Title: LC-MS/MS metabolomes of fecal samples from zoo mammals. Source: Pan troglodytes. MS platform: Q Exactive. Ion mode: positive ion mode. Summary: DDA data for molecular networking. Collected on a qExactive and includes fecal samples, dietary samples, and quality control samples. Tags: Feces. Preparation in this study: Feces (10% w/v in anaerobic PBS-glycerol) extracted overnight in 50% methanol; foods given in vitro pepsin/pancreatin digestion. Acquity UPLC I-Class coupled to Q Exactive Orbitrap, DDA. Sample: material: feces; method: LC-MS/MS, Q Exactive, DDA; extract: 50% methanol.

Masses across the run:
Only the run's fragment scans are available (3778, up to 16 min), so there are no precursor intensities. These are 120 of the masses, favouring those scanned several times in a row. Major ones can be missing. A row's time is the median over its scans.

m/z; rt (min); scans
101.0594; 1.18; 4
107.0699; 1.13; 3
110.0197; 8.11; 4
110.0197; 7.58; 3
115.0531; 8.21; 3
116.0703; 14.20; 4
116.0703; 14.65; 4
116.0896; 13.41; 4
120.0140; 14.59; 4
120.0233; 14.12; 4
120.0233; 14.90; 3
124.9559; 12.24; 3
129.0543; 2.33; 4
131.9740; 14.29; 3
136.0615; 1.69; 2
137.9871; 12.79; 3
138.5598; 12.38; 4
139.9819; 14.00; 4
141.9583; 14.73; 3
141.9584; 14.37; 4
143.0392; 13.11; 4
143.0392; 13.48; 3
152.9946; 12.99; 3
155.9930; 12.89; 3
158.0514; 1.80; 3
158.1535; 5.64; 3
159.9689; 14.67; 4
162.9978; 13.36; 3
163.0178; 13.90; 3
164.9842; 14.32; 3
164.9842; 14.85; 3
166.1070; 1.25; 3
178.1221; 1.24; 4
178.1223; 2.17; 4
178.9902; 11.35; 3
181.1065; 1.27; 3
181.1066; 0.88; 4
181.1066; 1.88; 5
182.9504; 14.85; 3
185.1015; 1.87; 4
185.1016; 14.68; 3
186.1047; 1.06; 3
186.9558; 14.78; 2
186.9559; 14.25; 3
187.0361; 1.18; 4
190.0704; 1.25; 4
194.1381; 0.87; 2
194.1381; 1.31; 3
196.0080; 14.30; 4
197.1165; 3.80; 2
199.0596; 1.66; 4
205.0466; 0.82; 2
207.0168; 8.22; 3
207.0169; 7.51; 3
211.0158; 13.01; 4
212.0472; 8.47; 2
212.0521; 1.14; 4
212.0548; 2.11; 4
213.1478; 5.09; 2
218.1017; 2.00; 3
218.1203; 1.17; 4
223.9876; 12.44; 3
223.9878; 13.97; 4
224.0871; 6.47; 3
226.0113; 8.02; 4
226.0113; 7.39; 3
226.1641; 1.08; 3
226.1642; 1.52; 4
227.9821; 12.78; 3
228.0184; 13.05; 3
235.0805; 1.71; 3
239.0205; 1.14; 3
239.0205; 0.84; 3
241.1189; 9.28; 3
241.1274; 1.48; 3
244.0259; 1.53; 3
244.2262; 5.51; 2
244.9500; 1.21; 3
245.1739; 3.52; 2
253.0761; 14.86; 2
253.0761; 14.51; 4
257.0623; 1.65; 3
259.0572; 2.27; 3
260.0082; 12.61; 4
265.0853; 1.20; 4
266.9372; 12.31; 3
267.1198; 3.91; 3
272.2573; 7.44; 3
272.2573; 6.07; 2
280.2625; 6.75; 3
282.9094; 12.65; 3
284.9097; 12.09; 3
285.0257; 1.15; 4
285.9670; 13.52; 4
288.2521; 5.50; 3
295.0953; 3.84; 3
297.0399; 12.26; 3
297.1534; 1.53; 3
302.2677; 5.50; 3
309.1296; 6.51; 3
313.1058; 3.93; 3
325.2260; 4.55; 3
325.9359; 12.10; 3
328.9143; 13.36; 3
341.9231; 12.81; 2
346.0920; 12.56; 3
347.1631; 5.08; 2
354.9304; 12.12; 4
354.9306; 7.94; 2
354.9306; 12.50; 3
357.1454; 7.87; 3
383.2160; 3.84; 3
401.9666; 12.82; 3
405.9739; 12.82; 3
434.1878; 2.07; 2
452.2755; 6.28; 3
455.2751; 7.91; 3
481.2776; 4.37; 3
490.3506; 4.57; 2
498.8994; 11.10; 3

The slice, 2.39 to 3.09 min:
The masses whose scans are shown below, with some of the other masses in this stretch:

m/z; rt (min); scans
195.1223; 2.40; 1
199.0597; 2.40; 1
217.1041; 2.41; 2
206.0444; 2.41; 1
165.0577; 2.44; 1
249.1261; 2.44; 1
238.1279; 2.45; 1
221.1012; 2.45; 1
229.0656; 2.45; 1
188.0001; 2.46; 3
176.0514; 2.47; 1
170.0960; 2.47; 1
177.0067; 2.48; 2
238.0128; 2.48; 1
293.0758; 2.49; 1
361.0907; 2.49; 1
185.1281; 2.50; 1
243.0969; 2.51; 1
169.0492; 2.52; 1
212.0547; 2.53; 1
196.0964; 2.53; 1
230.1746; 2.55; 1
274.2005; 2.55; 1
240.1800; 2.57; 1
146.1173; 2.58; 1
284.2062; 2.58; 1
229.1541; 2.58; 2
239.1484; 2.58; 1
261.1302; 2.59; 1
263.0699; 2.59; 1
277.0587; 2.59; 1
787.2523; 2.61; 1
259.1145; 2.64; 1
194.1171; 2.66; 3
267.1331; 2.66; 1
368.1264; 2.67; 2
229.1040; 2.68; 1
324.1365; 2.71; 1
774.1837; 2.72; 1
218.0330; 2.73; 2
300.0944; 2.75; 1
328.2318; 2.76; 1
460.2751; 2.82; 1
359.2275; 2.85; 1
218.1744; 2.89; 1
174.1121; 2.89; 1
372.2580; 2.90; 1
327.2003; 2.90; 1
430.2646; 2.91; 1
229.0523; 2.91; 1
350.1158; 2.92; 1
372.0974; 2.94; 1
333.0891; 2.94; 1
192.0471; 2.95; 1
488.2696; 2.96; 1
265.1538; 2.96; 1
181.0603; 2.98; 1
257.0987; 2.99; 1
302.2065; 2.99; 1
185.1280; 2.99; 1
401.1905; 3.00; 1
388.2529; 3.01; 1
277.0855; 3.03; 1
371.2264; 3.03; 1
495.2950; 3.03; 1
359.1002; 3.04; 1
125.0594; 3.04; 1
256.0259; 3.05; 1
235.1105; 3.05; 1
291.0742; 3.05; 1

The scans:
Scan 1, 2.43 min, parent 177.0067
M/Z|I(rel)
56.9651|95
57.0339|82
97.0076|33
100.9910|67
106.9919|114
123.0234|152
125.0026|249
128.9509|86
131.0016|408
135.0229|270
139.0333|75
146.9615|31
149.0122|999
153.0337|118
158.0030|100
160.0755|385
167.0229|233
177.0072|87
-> Likely calcium adduct ion: CaC5H8NO2Na+. Estimated probability 0.93.

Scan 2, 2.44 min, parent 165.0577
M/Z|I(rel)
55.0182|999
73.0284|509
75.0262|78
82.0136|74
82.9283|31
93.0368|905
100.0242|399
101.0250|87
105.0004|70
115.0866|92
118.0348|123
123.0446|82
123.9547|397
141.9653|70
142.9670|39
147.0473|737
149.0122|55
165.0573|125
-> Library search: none. Formula candidates: C6H13O3S+ 0.63. Top candidate: [M+H]+ of C6H12O3S. If C6H13O3S+: peaks explained: 147.0473 C6H11O2S+, 105.0004 C3H5O2S+, 93.0368 C3H9OS+, 75.0262 C3H7S+, 73.0284 C3H5O2+, 55.0182 C3H3O+. Mass differences fit H2O to 147.0473.

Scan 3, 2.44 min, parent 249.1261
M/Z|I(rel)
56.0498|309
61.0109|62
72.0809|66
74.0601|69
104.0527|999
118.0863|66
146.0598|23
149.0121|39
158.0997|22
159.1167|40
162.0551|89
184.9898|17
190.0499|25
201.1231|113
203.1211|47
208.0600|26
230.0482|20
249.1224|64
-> [M+H]+ of C10H20N2O3S. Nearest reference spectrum met-val, CSCCC(N)C(=O)NC(C(=O)O)C(C)C; the fit is partial, so an isomer is as likely. Belongs to Organic acids and derivatives / Carboxylic acids and derivatives.
Peak formulas, by exact mass:
- 203.1211: C9H19N2OS+ (loss of CH2O2)
- 201.1231: C9H17N2O3+ (loss of CH4S)
- 158.0997: C8H16NS+ (loss of C2H5NO3)
- 118.0863: C5H12NO2+
- 104.0527: C4H10NS+
- 74.0601: C3H8NO+
- 72.0809: C4H10N+
- 61.0109: C2H5S+
- 56.0498: C3H6N+

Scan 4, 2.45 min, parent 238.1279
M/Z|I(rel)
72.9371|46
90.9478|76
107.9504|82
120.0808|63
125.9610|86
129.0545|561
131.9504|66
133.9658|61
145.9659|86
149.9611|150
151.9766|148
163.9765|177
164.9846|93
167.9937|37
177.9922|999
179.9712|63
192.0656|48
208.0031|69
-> Tentative composition C9H20NO6+. This ion alone may not settle the call. Much of the strong signal is not assigned to this ion.

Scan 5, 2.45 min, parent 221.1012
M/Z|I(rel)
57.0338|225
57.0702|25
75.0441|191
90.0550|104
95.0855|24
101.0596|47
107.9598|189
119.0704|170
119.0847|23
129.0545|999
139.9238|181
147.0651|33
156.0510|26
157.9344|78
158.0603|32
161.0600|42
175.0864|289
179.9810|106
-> Likely formula C9H16O6 ([M+H]+, ion C9H17O6+). Estimated probability 0.86.
Peak formulas, by exact mass:
- 129.0545: C6H9O3+ (loss of C3H8O3)
- 119.0704: C5H11O3+
- 101.0596: C5H9O2+
- 75.0441: C3H7O2+
- 57.0338: C3H5O+

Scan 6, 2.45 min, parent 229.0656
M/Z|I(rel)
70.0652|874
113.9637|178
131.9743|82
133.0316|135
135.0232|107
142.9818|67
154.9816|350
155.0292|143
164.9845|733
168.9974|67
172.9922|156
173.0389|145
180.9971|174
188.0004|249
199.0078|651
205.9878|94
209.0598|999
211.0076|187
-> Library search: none. No formula scored well. Mass differences fit HF to 209.0598. Small ions: 70.0652 C4H8N+. Possible markers: 70.0652 (proline immonium).

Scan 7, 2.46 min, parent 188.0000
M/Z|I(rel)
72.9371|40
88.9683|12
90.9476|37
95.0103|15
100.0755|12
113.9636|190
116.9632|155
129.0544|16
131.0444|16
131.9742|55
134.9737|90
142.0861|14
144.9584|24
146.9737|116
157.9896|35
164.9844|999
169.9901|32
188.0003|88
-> Likely inorganic or metal-containing ion. Estimated probability 0.80.

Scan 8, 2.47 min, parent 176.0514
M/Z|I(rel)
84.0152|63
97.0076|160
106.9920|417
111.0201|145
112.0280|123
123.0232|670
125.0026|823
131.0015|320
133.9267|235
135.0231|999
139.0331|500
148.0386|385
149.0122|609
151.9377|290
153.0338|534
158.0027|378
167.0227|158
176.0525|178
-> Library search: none. No formula scored well.

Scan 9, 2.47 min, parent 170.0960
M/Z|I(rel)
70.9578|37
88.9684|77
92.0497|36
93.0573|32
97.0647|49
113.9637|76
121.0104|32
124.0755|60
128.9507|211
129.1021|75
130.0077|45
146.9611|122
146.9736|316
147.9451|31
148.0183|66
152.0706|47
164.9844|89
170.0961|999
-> Tentative composition C12H12N+.

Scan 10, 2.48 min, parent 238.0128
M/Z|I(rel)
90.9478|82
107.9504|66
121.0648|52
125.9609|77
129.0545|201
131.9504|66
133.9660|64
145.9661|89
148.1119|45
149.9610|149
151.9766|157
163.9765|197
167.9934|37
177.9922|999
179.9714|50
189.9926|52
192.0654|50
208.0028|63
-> Likely inorganic or metal-containing ion. Estimated probability 0.80.

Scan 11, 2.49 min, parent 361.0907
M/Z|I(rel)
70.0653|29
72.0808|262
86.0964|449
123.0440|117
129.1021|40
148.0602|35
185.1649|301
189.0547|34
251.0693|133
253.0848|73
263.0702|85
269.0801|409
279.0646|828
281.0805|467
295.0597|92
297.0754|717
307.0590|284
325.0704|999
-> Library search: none. No formula scored well. Mass differences fit 2 H2O to 325.0704, 3 H2O to 307.0590, CH2O2 + H2O to 297.0754. Small ions: 123.0440 C7H7O2+, 86.0964 C5H12N+, 72.0808 C4H10N+. Possible markers: 86.0964 (leucine or isoleucine immonium).

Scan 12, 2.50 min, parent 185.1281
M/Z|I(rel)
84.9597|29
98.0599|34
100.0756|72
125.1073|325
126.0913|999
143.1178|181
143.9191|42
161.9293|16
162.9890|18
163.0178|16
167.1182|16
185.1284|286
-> Likely N-[3-(2-oxopyrrolidin-1-yl)propyl]acetamide, CC(=O)NCCCN1CCCC1=O (C9H16N2O2, [M+H]+). Estimated probability 0.75. Likely class: Pyrrolidines.
Peak formulas, by exact mass:
- 185.1284: precursor
- 143.1178: C7H15N2O+ (loss of C2H2O)
- 126.0913: C7H12NO+ (loss of C2H5NO)
- 125.1073: C7H13N2+ (loss of C2H4O2)
- 100.0756: C5H10NO+ (loss of C4H7NO)
Chance of each structure for C9H16N2O2 [M+H]+:
- 0.75 N-[3-(2-oxopyrrolidin-1-yl)propyl]acetamide, CC(=O)NCCCN1CCCC1=O
- 0.25 other

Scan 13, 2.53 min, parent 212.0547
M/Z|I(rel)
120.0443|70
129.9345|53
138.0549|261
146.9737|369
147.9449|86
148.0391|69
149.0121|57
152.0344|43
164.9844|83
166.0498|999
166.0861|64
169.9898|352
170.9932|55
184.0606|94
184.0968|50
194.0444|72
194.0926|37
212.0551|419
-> Tentative composition C9H10NO5+. Estimated probability 0.80.
Peak formulas, by exact mass:
- 212.0551: precursor
- 194.0444: C9H8NO4+ (loss of H2O)
- 184.0606: C8H10NO4+ (loss of CO)
- 166.0498: C8H8NO3+ (loss of CH2O2)
- 152.0344: C7H6NO3+ (loss of C2H4O2)
- 148.0391: C8H6NO2+ (loss of CH2O2 + H2O)
- 138.0549: C7H8NO2+ (loss of C2H2O3)
- 120.0443: C7H6NO+ (loss of C2H4O4)
Chance of each structure for C9H9NO5 [M+H]+:
- 0.16 Betalamic acid, O=CC=C1C=C(C(=O)O)NC(C(=O)O)C1
- 0.12 O=CC(C(=O)O)=C1C=CNC(C(=O)O)C1
- 0.12 O=C(O)C(=O)C=CC1=CNC(C(=O)O)C1
- 0.60 other

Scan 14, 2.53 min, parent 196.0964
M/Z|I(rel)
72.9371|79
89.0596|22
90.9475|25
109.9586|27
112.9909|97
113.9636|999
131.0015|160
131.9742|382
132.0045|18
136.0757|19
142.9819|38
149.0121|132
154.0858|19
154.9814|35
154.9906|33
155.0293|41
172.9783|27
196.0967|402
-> The ion is C10H14NO3+. This scan alone may not settle the call. Much of the strong signal is not assigned to this ion.

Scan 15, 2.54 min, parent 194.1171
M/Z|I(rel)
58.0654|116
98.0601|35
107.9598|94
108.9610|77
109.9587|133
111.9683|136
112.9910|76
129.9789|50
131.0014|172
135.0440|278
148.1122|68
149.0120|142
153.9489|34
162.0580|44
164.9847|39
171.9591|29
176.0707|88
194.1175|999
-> Likely formula C11H15NO2 ([M+H]+, ion C11H16NO2+).

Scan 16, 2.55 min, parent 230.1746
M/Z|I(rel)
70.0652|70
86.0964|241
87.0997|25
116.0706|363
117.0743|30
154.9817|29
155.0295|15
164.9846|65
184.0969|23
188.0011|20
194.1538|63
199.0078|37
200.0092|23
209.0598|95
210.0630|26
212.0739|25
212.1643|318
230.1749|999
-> Tentative composition C12H24NO3+. Estimated probability 0.69.
Peak formulas, by exact mass:
- 230.1749: precursor
- 212.1643: C12H22NO2+ (loss of H2O)
- 194.1538: C12H20NO+ (loss of 2 H2O)
- 116.0706: C5H10NO2+
- 86.0964: C5H12N+
- 70.0652: C4H8N+
Chance of each structure for C12H23NO3 [M+H]+:
- 0.11 CC1NC(CCCCCC(=O)O)CCC1O
- 0.89 other

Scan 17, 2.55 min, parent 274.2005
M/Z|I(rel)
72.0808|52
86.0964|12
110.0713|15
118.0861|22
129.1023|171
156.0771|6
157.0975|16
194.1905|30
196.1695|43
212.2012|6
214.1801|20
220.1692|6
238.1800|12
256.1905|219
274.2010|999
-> Tentative composition C14H28NO4+. Estimated probability 0.51.
Peak formulas, by exact mass:
- 274.2010: precursor
- 256.1905: C14H26NO3+ (loss of H2O)
- 238.1800: C14H24NO2+ (loss of 2 H2O)
- 214.1801: C12H24NO2+ (loss of C2H4O2)
- 196.1695: C12H22NO+ (loss of C2H6O3)
- 194.1905: C13H24N+ (loss of CH4O4)
- 118.0861: C5H12NO2+
- 86.0964: C5H12N+
- 72.0808: C4H10N+

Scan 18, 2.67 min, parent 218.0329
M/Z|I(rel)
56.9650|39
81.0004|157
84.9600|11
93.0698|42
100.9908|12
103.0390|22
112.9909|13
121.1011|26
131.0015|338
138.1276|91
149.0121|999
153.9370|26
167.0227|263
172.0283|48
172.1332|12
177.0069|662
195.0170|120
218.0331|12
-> Likely metal adduct ion. Estimated probability 0.84.

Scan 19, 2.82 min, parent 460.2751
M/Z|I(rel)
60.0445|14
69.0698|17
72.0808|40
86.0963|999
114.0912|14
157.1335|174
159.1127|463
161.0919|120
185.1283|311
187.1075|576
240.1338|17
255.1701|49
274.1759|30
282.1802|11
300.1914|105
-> Likely formula C20H37N5O7 ([M+H]+, ion C20H38N5O7+). Estimated probability 0.96. Likely class: Carboxylic acids and derivatives.
Peak formulas, by exact mass:
- 300.1914: C14H26N3O4+
- 255.1701: C13H23N2O3+
- 187.1075: C8H15N2O3+
- 185.1283: C9H17N2O2+
- 161.0919: C6H13N2O3+
- 159.1127: C7H15N2O2+
- 157.1335: C8H17N2O+
- 86.0963: C5H12N+
Chance of each structure for C20H37N5O7 [M+H]+:
- 0.11 CCC(C)C(NC(=O)C(NC(=O)C(N)CO)C(C)C)C(=O)NC(C)C(=O)NC(C)C(=O)O (in silico)
- 0.89 other

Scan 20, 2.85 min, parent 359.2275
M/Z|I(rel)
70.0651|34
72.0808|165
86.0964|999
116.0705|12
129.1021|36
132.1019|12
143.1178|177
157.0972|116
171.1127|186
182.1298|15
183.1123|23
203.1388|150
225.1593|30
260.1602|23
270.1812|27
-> Likely formula C16H30N4O5 ([M+H]+, ion C16H31N4O5+). Estimated probability 0.99. Likely class: Polypeptides.
Peak formulas, by exact mass:
- 203.1388: C9H19N2O3+
- 171.1127: C8H15N2O2+
- 157.0972: C7H13N2O2+
- 143.1178: C7H15N2O+
- 86.0964: C5H12N+
- 72.0808: C4H10N+

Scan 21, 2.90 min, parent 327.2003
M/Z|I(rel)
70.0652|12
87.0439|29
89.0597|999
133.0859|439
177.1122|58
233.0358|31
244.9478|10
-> Best structure, with high confidence: heptaethylene glycol, OCCOCCOCCOCCOCCOCCOCCO (C14H30O8, [M+H]+). Estimated probability 0.97. Likely class: Organooxygen compounds.
Peak formulas, by exact mass:
- 177.1122: C8H17O4+
- 133.0859: C6H13O3+
- 89.0597: C4H9O2+
Chance of each structure for C14H30O8 [M+H]+:
- 0.97 heptaethylene glycol, OCCOCCOCCOCCOCCOCCOCCO
- 0.03 other

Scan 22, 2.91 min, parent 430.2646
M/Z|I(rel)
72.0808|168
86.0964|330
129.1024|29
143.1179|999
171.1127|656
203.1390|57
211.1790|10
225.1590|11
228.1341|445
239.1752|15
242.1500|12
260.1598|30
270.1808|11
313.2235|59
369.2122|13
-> Likely formula C19H35N5O6 ([M+H]+, ion C19H36N5O6+). Estimated probability 0.97. Likely class: Polypeptides.
Peak formulas, by exact mass:
- 313.2235: C15H29N4O3+
- 228.1341: C10H18N3O3+
- 203.1390: C9H19N2O3+
- 171.1127: C8H15N2O2+
- 143.1179: C7H15N2O+
- 86.0964: C5H12N+
- 72.0808: C4H10N+

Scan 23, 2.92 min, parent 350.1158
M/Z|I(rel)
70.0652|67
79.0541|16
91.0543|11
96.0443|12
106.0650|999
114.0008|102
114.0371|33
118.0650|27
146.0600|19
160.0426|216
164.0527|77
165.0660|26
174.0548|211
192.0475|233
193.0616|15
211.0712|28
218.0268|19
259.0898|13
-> [M+H]+ of Ampicillin (C16H19N3O4S); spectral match. CC1(C)SC2C(N=C(O)C(N)c3ccccc3)C(=O)N2C1C(=O)O. Belongs to Organoheterocyclic compounds / Lactams.
Peak formulas, by exact mass:
- 259.0898: C14H15N2OS+ (loss of C2H5NO3)
- 218.0268: C11H8NO2S+
- 211.0712: C9H11N2O4+
- 193.0616: C9H9N2O3+
- 192.0475: C10H10NOS+
- 174.0548: C10H8NO2+
- 165.0660: C8H9N2O2+
- 164.0527: C9H10NS+
- 160.0426: C6H10NO2S+
- 146.0600: C9H8NO+
- 118.0650: C8H8N+
- 114.0371: C5H8NS+
- 114.0008: C4H4NOS+
- 106.0650: C7H8N+
- 96.0443: C5H6NO+
- 91.0543: C7H7+ benzyl/tropylium
- 79.0541: C6H7+
- 70.0652: C4H8N+

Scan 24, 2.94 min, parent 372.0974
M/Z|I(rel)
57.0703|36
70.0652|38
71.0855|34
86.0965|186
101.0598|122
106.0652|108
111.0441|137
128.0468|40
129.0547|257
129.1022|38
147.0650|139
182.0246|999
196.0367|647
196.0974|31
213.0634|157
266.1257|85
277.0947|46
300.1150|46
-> Elutes with scan 23, and the two masses fit one molecule, C16H19N3O4S, as [M+H]+ there and [M+Na]+ here. C16H19N3O4S, [M+Na]+: Ampicillin or an isomer (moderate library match). CC1(C)SC2C(N=C(O)C(N)c3ccccc3)C(=O)N2C1C(=O)O. Belongs to Organoheterocyclic compounds > Lactams.
Peak formulas, by exact mass:
- 300.1150: C14H19N3NaOS+ (loss of C2O3)
- 277.0947: C15H14N2NaO2+ (loss of CH5NO2S)
- 266.1257: C14H17N3NaO+
- 213.0634: C10H10N2NaO2+
- 196.0367: C10H7NNaO2+
- 128.0468: C7H7NNa+
- 106.0652: C7H8N+

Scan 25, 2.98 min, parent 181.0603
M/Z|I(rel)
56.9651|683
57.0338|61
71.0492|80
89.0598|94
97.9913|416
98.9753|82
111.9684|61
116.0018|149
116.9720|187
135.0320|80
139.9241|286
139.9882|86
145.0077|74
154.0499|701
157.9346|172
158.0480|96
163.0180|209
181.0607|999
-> Tentative composition C8H9N2O3+. This spectrum alone may not be enough to confirm it. Much of the strong signal is not assigned to this ion.

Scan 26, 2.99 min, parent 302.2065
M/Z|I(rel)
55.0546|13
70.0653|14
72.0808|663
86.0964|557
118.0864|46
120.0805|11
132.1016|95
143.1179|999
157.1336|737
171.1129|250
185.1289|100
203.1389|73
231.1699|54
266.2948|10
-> Likely formula C14H27N3O4 ([M+H]+, ion C14H28N3O4+). Estimated probability 0.98.
Peak formulas, by exact mass:
- 231.1699: C11H23N2O3+ (loss of C3H5NO)
- 203.1389: C9H19N2O3+ (loss of C5H9NO)
- 185.1289: C9H17N2O2+
- 171.1129: C8H15N2O2+
- 157.1336: C8H17N2O+
- 143.1179: C7H15N2O+
- 132.1016: C6H14NO2+
- 118.0864: C5H12NO2+
- 86.0964: C5H12N+
- 72.0808: C4H10N+
Chance of each structure for C14H27N3O4 [M+H]+:
- 0.18 Ala-Val-Ile, CCC(C)C(NC(=O)C(NC(=O)C(C)N)C(C)C)C(=O)O
- 0.12 Ala-Val-Leu, CC(C)CC(NC(=O)C(NC(=O)C(C)N)C(C)C)C(=O)O
- 0.70 other

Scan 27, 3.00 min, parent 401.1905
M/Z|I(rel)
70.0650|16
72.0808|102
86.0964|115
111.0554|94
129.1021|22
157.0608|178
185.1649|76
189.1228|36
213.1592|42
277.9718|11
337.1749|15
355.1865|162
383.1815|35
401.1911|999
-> Tentative composition C18H29N2O8+. Estimated probability 0.73.
Peak formulas, by exact mass:
- 401.1911: precursor
- 383.1815: C18H27N2O7+ (loss of H2O)
- 355.1865: C17H27N2O6+ (loss of CH2O2)
- 337.1749: C17H25N2O5+ (loss of CH2O2 + H2O)
- 213.1592: C11H21N2O2+
- 189.1228: C8H17N2O3+
- 185.1649: C10H21N2O+
- 157.0608: C6H9N2O3+
- 129.1021: C6H13N2O+
- 111.0554: C5H7N2O+
- 86.0964: C5H12N+
- 72.0808: C4H10N+
- 70.0650: C4H8N+

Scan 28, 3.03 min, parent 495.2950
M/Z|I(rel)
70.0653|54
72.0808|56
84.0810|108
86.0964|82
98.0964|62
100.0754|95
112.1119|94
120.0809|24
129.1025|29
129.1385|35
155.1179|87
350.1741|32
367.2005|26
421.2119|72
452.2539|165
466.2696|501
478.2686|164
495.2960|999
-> Likely formula C28H38N4O4 ([M+H]+, ion C28H39N4O4+). Estimated probability 0.93.
Peak formulas, by exact mass:
- 495.2960: precursor
- 478.2686: C28H36N3O4+ (loss of NH3)
- 466.2696: C27H36N3O4+ (loss of CH3N)
- 452.2539: C26H34N3O4+ (loss of C2H5N)
- 421.2119: C25H29N2O4+ (loss of C3H10N2)
- 367.2005: C22H27N2O3+
- 350.1741: C22H24NO3+
- 155.1179: C8H15N2O+
- 129.1385: C7H17N2+
- 129.1025: C6H13N2O+
- 120.0809: C8H10N+
- 112.1119: C7H14N+
- 100.0754: C5H10NO+
- 98.0964: C6H12N+
- 86.0964: C5H12N+
- 84.0810: C5H10N+
- 72.0808: C4H10N+
- 70.0653: C4H8N+
Chance of each structure for C28H38N4O4 [M+H]+:
- 0.11 O=C1CC2NCCCNCCCCN(CCCN1)C(=O)CCc1ccc(O)c(c1)Oc1ccc2cc1 (in silico)
- 0.04 O=C1CC(c2ccc(O)cc2)NCCCNCCCCN(C(=O)C=Cc2ccc(O)cc2)CCCN1
- 0.03 O=C1CC2NCCCNCCCCN(CCCN1)C(=O)C(Cc1ccc(O)cc1)c1cc2ccc1O (in silico)
- 0.82 other

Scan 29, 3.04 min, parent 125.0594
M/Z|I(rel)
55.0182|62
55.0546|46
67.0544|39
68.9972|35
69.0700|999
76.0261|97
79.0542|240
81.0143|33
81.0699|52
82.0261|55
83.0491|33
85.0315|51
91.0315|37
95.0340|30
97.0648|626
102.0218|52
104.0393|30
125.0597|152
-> The ion is C7H9O2+. Estimated probability 1.00.
Peak formulas, by exact mass:
- 125.0597: precursor
- 97.0648: C6H9O+ (loss of CO)
- 81.0699: C6H9+ (loss of CO2)
- 79.0542: C6H7+ (loss of CH2O2)
- 69.0700: C5H9+ (loss of C2O2)
- 55.0546: C4H7+ (loss of C3H2O2)
- 55.0182: C3H3O+ (loss of C4H6O)

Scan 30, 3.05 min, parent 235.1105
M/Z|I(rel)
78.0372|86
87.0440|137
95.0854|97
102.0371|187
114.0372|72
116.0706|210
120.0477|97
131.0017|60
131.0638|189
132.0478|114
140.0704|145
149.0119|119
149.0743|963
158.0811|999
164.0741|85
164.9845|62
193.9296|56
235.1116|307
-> Likely formula C9H18N2O3S ([M+H]+, ion C9H19N2O3S+). Estimated probability 0.92.
Peak formulas, by exact mass:
- 235.1116: precursor
- 164.0741: C6H14NO2S+ (loss of C3H5NO)
- 158.0811: C7H12NO3+ (loss of C2H7NS)
- 149.0743: C5H13N2OS+ (loss of C4H6O2)
- 140.0704: C7H10NO2+
- 132.0478: C5H10NOS+
- 131.0638: C5H11N2S+
- 120.0477: C4H10NOS+
- 116.0706: C5H10NO2+
- 114.0372: C5H8NS+
- 102.0371: C4H8NS+
- 95.0854: C7H11+
- 87.0440: C4H7O2+
- 78.0372: C2H8NS+
Chance of each structure for C9H18N2O3S [M+H]+:
- 0.13 CC(O)CC(=O)NCCC(=O)NCCS (in silico)
- 0.87 other

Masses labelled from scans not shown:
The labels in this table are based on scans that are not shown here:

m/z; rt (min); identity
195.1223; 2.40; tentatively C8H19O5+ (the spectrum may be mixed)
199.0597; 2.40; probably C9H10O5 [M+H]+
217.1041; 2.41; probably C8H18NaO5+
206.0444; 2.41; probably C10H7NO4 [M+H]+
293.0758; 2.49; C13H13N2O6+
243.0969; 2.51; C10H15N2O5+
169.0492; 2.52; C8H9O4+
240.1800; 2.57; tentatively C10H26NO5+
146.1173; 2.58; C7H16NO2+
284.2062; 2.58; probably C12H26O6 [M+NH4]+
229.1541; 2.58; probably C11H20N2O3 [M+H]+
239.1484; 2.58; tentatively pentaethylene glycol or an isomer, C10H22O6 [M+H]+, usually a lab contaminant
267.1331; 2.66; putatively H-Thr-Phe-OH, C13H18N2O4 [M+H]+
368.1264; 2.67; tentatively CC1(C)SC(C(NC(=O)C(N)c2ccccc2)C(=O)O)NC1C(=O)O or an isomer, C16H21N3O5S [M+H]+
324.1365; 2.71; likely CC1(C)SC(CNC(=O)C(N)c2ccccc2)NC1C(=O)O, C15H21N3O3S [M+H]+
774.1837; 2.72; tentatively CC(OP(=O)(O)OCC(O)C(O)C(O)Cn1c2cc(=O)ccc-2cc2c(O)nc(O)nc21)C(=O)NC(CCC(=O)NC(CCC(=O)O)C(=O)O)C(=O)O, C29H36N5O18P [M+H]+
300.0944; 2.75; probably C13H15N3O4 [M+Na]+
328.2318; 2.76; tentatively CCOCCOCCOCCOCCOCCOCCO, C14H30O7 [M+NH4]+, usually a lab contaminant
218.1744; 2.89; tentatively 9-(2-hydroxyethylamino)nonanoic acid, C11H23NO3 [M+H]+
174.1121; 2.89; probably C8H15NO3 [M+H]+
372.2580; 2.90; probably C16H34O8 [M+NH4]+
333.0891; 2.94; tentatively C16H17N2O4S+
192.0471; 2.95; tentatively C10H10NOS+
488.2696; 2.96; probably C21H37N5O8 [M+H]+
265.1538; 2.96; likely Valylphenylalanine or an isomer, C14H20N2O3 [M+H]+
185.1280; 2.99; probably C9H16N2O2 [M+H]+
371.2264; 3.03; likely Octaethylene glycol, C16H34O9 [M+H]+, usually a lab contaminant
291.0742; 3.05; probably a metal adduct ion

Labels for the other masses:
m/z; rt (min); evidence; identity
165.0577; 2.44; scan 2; unknown
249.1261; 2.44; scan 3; tentatively met-val or an isomer, C10H20N2O3S [M+H]+
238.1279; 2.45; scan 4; tentatively C9H20NO6+ (the spectrum may be mixed)
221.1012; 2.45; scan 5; probably C9H16O6 [M+H]+
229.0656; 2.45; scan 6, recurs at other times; unknown (perhaps background, or a peak's tail)
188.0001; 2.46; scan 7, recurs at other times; probably an inorganic or metal-containing ion (perhaps background, or a peak's tail)
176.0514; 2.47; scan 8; unknown
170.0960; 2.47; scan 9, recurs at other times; tentatively C12H12N+ (perhaps background, or a peak's tail)
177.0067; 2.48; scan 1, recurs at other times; probably a calcium adduct ion (perhaps background, or a peak's tail)
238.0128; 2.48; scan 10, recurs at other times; probably an inorganic or metal-containing ion (perhaps background, or a peak's tail)
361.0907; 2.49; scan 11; unknown
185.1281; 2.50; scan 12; likely N-[3-(2-oxopyrrolidin-1-yl)propyl]acetamide, C9H16N2O2 [M+H]+
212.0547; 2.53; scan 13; tentatively C9H10NO5+
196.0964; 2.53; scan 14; probably C10H14NO3+ (the spectrum may be mixed)
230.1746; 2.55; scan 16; tentatively C12H24NO3+
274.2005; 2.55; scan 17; tentatively C14H28NO4+
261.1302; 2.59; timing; probably [M+Na]+ of the molecule that gives 239.1484 (tentatively pentaethylene glycol or an isomer), usually a lab contaminant
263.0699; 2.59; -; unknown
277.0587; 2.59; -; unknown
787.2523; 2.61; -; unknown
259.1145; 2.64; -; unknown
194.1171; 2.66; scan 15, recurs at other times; probably C11H15NO2 [M+H]+ (perhaps background, or a peak's tail)
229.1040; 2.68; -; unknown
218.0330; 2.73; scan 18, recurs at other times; probably a metal adduct ion (perhaps background, or a peak's tail)
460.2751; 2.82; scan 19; probably C20H37N5O7 [M+H]+
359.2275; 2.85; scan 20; probably C16H30N4O5 [M+H]+
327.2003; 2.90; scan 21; heptaethylene glycol, C14H30O8 [M+H]+, usually a lab contaminant
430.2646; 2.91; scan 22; probably C19H35N5O6 [M+H]+
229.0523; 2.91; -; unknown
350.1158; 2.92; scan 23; putatively Ampicillin, C16H19N3O4S [M+H]+
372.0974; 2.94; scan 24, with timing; probably [M+Na]+ of the molecule that gives 350.1158 (putatively Ampicillin)
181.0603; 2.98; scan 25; tentatively C8H9N2O3+ (the spectrum may be mixed)
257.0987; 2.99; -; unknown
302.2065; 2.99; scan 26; probably C14H27N3O4 [M+H]+
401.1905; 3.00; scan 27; tentatively C18H29N2O8+
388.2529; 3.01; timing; probably [M+NH4]+ of the molecule that gives 371.2264 (likely Octaethylene glycol), usually a lab contaminant
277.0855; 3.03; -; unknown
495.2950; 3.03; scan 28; probably C28H38N4O4 [M+H]+
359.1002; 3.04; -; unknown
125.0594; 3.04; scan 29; C7H9O2+
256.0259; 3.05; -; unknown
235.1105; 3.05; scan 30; probably C9H18N2O3S [M+H]+

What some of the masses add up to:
- At 2.58 min, 2 masses probably come from one molecule, tentatively pentaethylene glycol or an isomer (C10H22O6), usually a lab contaminant: 239.1484 [M+H]+ and 261.1302 [M+Na]+.
- At 2.92 min, 2 masses probably come from one molecule, putatively Ampicillin (C16H19N3O4S): 350.1158 [M+H]+ and 372.0974 [M+Na]+.
- At 3.03 min, 2 masses probably come from one molecule, likely Octaethylene glycol (C16H34O9), usually a lab contaminant: 371.2264 [M+H]+ and 388.2529 [M+NH4]+.